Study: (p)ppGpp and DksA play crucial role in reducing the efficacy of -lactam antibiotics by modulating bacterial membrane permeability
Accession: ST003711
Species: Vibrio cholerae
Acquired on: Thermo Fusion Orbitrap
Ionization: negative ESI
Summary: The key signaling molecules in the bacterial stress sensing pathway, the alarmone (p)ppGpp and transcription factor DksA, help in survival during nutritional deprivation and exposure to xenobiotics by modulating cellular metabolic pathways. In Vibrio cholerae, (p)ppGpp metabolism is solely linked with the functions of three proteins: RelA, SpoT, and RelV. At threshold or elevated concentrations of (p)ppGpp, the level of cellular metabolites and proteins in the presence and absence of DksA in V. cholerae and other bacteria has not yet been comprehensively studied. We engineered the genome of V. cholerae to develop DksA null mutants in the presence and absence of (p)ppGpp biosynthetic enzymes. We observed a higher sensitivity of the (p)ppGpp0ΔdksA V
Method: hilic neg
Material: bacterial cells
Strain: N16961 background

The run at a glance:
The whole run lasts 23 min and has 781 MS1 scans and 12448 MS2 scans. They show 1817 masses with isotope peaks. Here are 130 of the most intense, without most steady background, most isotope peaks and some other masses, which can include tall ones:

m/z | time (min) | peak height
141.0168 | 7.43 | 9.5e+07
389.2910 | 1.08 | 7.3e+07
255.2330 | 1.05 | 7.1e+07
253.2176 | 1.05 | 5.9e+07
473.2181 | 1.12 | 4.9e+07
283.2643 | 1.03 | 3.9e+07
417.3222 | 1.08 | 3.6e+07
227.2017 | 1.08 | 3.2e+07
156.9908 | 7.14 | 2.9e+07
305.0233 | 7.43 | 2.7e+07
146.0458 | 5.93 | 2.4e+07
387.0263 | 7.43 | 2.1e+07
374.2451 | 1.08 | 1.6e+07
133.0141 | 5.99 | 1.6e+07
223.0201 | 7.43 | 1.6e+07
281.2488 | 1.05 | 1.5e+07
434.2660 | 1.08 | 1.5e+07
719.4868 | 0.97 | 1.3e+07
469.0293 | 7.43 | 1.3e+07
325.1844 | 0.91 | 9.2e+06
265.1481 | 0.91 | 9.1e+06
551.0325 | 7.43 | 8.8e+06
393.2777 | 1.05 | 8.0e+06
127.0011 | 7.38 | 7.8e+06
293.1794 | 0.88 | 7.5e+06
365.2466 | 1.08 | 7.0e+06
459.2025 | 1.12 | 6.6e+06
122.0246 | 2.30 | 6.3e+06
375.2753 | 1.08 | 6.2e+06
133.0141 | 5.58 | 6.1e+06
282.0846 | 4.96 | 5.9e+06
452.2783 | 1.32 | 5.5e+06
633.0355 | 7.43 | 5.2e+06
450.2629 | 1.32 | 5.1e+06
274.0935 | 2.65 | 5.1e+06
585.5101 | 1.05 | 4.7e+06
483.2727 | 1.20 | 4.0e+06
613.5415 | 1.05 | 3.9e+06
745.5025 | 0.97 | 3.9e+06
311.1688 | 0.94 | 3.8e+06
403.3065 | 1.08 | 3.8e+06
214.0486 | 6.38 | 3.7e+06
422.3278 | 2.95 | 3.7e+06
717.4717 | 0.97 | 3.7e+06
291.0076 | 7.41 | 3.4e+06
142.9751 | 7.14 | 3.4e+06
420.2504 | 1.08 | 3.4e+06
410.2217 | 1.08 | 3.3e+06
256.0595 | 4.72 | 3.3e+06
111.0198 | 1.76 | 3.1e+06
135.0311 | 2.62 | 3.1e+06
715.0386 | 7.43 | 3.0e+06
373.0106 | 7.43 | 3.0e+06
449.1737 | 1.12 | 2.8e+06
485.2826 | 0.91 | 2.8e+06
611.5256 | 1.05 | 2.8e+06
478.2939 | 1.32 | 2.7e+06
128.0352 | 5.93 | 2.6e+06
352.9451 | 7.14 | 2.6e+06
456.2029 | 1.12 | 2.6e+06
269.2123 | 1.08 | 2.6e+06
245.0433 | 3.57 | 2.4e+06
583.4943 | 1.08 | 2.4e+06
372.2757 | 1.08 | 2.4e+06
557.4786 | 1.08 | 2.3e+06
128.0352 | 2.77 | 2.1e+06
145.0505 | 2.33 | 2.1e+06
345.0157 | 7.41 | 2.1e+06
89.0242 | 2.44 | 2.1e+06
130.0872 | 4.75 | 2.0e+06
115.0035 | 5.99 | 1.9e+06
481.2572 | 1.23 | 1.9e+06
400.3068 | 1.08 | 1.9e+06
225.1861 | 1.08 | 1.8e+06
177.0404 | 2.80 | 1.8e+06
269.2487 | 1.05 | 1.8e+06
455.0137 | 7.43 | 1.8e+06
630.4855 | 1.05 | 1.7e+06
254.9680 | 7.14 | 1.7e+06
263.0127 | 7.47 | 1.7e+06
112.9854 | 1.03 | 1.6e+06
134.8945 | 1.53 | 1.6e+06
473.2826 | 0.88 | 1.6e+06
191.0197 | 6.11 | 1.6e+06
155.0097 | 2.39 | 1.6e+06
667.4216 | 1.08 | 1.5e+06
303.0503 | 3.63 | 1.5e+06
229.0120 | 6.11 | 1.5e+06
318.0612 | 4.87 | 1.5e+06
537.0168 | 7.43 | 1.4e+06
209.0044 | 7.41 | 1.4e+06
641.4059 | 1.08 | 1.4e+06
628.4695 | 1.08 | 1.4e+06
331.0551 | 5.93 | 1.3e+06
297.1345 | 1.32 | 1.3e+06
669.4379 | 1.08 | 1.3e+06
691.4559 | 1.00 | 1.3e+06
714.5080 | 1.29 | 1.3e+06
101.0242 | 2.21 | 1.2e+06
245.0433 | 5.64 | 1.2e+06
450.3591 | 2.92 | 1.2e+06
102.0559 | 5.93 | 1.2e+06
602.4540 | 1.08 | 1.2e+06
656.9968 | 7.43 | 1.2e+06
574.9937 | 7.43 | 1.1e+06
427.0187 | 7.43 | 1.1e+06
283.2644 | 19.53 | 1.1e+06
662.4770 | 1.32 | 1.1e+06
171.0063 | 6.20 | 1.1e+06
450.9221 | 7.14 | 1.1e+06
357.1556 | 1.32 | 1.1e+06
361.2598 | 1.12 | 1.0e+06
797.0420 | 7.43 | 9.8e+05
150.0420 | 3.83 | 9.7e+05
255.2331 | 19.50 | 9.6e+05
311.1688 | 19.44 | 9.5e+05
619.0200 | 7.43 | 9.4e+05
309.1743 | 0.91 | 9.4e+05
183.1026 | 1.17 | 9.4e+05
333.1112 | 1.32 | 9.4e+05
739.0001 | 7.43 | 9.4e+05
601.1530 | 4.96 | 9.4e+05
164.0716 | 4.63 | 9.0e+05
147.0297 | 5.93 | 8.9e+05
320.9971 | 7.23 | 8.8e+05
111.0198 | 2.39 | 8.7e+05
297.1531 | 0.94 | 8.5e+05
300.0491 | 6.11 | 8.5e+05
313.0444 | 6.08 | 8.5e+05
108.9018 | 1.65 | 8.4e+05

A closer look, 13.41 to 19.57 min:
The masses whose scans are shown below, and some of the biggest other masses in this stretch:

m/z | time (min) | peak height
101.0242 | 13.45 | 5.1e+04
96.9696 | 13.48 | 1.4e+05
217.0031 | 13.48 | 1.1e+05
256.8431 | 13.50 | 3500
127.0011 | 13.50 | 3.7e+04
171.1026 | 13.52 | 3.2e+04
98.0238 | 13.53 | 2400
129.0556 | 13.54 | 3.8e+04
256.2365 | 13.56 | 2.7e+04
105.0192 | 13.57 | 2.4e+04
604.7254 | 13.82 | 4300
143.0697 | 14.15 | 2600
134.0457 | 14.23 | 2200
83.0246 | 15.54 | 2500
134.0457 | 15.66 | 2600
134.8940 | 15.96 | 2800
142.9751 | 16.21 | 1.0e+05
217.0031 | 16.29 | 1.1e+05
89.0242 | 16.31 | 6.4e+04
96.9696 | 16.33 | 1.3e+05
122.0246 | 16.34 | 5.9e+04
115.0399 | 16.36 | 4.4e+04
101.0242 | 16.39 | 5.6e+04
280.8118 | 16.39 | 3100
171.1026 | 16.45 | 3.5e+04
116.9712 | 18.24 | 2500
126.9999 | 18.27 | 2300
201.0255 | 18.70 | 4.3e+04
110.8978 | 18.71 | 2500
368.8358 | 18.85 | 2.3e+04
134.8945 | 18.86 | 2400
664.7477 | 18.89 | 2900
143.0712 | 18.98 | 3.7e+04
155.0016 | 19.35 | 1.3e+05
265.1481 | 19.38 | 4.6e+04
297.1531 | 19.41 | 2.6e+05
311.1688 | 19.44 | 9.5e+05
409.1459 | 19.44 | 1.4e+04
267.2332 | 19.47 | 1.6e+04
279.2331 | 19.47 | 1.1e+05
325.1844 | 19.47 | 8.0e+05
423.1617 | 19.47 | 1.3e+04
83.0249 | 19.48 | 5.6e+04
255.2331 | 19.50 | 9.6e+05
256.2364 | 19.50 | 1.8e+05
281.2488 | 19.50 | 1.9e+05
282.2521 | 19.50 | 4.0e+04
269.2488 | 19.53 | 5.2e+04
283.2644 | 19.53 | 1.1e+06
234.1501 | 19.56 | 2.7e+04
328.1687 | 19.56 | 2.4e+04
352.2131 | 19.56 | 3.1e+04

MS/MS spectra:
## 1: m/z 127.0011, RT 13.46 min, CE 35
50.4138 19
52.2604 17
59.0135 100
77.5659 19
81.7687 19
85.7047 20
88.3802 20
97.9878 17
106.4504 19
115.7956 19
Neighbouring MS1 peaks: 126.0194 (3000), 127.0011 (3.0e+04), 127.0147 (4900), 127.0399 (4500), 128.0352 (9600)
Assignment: Tentative composition C3H4NaO4-. This ion alone may not settle the call. Much of the strong signal is not assigned to this ion.

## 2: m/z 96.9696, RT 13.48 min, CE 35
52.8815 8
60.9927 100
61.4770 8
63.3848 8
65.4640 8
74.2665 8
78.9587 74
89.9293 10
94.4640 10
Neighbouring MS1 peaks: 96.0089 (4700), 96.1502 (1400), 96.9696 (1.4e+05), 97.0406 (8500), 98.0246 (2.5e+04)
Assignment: Likely formula CH3ClO3 ([M-H]-, ion CH2ClO3-). This scan alone may not settle the call.
Ranked candidates: chloromethanetriol, OC(O)(O)Cl as [M-H]-, p=28%; Carbonic acid, O=C(O)O as [M+Cl]-, p=9%; something else, p=63%
Fragment ions: 60.9927 CHO3-; 78.9587 CClO2-

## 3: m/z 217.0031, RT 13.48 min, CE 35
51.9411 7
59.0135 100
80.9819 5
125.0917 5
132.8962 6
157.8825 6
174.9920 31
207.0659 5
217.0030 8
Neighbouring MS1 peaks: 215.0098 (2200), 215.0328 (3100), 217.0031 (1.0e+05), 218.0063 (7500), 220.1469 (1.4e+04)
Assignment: Losses from the precursor: C2H2O to 174.9920. Candidate ion formulas, none certain: C4H11O6P2-, score 0.25.

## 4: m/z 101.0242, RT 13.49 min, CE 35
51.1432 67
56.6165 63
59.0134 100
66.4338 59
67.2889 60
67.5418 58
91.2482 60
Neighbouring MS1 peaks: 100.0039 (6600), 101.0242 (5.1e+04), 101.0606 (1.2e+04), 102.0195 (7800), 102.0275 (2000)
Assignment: Composition C4H5O3-; not identified further. This scan alone may not settle the call. Much of the strong signal is not assigned to this ion.

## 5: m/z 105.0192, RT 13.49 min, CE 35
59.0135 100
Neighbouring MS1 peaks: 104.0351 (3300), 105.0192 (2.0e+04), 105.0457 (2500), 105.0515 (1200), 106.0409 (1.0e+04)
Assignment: Composition C3H5O4-; not identified further. This scan alone may not settle the call.
Fragment ions: 59.0135 C2H3O2-

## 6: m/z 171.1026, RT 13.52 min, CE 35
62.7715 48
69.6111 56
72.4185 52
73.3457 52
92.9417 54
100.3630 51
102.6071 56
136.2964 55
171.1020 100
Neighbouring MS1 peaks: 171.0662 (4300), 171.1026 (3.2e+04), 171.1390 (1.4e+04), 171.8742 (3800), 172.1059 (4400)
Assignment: Tentative composition C9H15O3-. This scan alone may not settle the call. Much of the strong signal is not assigned to this ion.

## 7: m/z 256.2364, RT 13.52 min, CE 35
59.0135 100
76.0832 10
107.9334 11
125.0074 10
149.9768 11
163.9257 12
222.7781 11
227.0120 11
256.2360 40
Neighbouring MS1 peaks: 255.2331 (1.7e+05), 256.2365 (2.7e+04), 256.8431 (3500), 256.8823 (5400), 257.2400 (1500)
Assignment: Composition C16H31O2-; not identified further. What was isolated is the M+1 isotope of that ion.

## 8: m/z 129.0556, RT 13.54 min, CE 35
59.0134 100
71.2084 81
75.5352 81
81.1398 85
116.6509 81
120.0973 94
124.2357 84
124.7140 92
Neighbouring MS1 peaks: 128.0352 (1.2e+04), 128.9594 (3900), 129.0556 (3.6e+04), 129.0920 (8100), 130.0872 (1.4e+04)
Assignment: Tentative composition C6H9O3-. This scan alone may not settle the call. Much of the strong signal is not assigned to this ion.

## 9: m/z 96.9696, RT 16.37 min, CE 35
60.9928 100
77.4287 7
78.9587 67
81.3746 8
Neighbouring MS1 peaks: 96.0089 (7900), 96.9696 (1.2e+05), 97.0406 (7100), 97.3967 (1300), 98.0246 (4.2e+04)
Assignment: Composition CH2ClO3-; not identified further. This scan alone may not settle the call.
Ranked candidates: chloromethanetriol, OC(O)(O)Cl as [M-H]-, p=21%; Carbonic acid, O=C(O)O as [M+Cl]-, p=9%; something else, p=70%
Fragment ions: 60.9928 CHO3-; 78.9587 CClO2-

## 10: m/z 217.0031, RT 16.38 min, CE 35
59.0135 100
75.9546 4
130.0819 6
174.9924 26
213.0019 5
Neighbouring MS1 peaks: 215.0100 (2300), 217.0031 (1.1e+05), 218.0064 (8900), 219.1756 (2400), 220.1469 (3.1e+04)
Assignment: Losses from the precursor: C2H2O to 174.9924. Candidate ion formulas, none certain: C4H11O6P2-, score 0.13.

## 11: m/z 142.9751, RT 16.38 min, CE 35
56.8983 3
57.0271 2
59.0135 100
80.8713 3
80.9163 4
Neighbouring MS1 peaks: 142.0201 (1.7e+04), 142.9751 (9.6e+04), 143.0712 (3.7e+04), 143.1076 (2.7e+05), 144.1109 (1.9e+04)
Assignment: Tentative composition C2H4ClO5-. This ion alone may not settle the call. The spectrum may be mixed.

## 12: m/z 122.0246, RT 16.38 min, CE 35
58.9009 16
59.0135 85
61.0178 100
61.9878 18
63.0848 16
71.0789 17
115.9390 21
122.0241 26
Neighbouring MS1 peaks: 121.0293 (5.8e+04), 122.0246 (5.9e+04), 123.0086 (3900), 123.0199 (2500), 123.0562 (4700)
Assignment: Composition C6H4NO2-; not identified further. This scan alone may not settle the call.

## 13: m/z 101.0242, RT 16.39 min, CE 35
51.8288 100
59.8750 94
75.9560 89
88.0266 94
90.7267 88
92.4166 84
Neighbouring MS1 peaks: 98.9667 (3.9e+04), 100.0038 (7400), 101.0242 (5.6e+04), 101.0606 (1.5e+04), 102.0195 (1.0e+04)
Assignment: Tentative composition C4H5O3-. This scan alone may not settle the call. Much of the strong signal is not assigned to this ion.

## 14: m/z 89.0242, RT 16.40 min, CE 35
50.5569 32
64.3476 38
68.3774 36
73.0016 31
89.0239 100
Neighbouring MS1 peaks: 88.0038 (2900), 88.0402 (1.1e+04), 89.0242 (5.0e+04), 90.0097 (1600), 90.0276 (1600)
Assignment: Composition C3H5O3-; not identified further. May be an in-source fragment. Much of the strong signal is not assigned to this ion.

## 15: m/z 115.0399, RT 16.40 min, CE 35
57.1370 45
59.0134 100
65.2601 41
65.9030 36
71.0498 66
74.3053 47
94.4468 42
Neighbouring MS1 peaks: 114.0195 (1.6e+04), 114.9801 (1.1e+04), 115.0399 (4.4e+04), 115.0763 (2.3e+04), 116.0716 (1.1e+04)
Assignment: Composition C5H7O3-; not identified further. Much of the strong signal is not assigned to this ion.

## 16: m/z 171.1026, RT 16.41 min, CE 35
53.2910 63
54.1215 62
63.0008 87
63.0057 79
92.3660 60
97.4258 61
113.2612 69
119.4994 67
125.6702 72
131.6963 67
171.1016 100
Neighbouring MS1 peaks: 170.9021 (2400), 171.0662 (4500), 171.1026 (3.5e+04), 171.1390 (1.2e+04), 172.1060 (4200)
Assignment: Tentative composition C9H15O3-. This scan alone may not settle the call. Much of the strong signal is not assigned to this ion.

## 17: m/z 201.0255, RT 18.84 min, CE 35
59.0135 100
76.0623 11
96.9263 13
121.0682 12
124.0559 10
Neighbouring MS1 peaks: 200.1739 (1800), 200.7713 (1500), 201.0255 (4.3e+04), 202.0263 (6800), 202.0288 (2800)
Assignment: Losses from the precursor: SO3 to 121.0682.

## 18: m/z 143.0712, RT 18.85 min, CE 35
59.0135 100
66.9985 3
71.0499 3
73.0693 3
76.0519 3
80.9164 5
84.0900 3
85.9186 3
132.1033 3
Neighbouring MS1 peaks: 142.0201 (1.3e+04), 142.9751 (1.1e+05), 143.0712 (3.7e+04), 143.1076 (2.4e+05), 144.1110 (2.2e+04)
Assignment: Likely formula C7H12O3 ([M-H]-, ion C7H11O3-). The spectrum may be mixed.
Fragment ions: 59.0135 C2H3O2-

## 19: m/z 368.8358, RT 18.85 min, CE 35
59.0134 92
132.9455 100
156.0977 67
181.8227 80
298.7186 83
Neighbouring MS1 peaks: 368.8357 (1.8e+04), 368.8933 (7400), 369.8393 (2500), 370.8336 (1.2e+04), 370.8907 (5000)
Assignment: Reads as inorganic or metal-containing ion.

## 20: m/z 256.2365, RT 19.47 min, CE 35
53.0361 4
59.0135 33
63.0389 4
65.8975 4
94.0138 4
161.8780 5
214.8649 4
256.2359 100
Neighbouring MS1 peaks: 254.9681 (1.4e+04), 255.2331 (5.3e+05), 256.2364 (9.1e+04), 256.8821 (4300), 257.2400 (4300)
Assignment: Likely formula C16H32O2 ([M-H]-, ion C16H31O2-). What was isolated is the M+1 isotope of that ion.

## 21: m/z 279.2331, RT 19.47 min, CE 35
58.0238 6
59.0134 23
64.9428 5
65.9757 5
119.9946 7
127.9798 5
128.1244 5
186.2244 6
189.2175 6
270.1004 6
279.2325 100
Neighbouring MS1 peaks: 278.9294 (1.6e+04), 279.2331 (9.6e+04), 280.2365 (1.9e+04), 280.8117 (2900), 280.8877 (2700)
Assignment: Tentative composition C18H31O2-.

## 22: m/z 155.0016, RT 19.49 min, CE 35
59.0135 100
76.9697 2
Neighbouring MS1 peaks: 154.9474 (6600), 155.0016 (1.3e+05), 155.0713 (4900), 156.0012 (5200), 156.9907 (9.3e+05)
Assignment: Tentative composition C3H7O5S-. The call may need more than this one scan.
Ranked candidates for C3H8O5S [M-H]-: LLQ, O=S(=O)(O)CC(O)CO, p=45%; 2,2-dihydroxypropane-1-sulfonic acid, CC(O)(O)CS(=O)(=O)O, p=3%; something else, p=52%
Fragment ions: 59.0135 C2H3O2-

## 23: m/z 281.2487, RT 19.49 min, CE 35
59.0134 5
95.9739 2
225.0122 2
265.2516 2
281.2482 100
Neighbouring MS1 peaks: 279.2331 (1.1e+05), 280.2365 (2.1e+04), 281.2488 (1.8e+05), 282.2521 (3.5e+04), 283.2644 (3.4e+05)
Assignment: Composition C18H33O2-; not identified further.

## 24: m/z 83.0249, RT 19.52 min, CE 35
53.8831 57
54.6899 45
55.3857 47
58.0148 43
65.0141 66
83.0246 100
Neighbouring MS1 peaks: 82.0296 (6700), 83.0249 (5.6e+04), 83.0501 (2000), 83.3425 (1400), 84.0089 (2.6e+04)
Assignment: Tentative composition C3H3N2O-. This scan alone may not settle the call. Much of the strong signal is not assigned to this ion.

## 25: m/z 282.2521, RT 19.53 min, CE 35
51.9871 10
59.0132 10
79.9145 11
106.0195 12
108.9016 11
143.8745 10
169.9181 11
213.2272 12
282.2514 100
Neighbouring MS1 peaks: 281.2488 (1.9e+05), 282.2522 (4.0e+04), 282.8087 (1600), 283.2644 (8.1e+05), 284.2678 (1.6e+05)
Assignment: Tentative composition C18H33O2-. What was isolated is the M+1 isotope of that ion.

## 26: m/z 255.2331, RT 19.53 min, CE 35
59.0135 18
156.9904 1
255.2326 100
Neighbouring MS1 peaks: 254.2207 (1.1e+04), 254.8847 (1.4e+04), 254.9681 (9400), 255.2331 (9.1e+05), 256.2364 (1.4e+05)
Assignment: Likely formula C16H32O2 ([M-H]-, ion C16H31O2-). Likely class: Fatty Acyls.
Fragment ions: 59.0135 C2H3O2-; 255.2326 precursor

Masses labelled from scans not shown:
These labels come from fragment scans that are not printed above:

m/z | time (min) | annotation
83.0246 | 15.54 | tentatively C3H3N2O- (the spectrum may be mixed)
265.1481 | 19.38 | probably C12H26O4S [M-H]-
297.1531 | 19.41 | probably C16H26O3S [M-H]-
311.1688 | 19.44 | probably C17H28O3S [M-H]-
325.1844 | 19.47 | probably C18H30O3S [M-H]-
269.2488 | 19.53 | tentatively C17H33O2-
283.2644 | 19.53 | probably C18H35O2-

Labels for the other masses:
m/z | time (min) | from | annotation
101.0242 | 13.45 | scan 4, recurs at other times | probably C4H5O3- (the spectrum may be mixed) (perhaps background, or a peak's tail)
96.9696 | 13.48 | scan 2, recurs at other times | probably CH3ClO3 [M-H]- (perhaps background, or a peak's tail)
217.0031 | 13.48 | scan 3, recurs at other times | unlabelled (perhaps background, or a peak's tail)
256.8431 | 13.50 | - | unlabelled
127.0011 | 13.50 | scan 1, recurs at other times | tentatively C3H4NaO4- (the spectrum may be mixed) (perhaps background, or a peak's tail)
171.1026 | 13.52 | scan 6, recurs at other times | tentatively C9H15O3- (the spectrum may be mixed) (perhaps background, or a peak's tail)
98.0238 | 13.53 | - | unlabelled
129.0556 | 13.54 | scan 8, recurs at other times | tentatively C6H9O3- (the spectrum may be mixed) (perhaps background, or a peak's tail)
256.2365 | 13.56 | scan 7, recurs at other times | perhaps an isotope peak of C16H31O2- (perhaps background, or a peak's tail)
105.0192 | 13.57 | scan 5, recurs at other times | probably C3H5O4- (perhaps background, or a peak's tail)
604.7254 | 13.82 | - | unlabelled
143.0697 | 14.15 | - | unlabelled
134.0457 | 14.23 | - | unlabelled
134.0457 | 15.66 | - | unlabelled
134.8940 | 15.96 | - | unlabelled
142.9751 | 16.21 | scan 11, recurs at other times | tentatively C2H4ClO5- (the spectrum may be mixed) (perhaps background, or a peak's tail)
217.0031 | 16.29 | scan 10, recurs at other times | unlabelled (perhaps background, or a peak's tail)
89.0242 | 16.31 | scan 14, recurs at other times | probably C3H5O3- (the spectrum may be mixed) (perhaps background, or a peak's tail)
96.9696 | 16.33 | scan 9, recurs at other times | probably CH2ClO3- (perhaps background, or a peak's tail)
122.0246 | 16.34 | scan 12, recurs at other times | probably C6H4NO2- (perhaps background, or a peak's tail)
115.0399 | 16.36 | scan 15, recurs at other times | probably C5H7O3- (the spectrum may be mixed) (perhaps background, or a peak's tail)
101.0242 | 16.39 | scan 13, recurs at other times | tentatively C4H5O3- (the spectrum may be mixed) (perhaps background, or a peak's tail)
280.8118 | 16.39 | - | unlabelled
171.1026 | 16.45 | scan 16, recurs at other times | tentatively C9H15O3- (the spectrum may be mixed) (perhaps background, or a peak's tail)
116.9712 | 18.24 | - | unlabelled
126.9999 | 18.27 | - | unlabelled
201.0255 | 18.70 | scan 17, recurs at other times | unlabelled (perhaps background, or a peak's tail)
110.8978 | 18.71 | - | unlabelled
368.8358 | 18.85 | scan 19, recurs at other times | probably an inorganic or metal-containing ion (perhaps background, or a peak's tail)
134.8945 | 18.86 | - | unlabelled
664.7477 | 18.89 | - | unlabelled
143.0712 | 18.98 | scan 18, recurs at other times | probably C7H12O3 [M-H]- (the spectrum may be mixed) (perhaps background, or a peak's tail)
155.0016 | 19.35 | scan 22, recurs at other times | tentatively C3H7O5S- (perhaps background, or a peak's tail)
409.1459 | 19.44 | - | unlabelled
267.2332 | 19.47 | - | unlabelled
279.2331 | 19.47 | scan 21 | tentatively C18H31O2-
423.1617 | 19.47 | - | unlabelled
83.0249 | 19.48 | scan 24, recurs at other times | tentatively C3H3N2O- (the spectrum may be mixed) (perhaps background, or a peak's tail)
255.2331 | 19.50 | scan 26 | probably C16H32O2 [M-H]-
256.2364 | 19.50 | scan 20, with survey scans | probably an isotope peak of 255.2331
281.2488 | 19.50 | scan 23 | probably C18H33O2-
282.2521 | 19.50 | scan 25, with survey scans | probably an isotope peak of 281.2488
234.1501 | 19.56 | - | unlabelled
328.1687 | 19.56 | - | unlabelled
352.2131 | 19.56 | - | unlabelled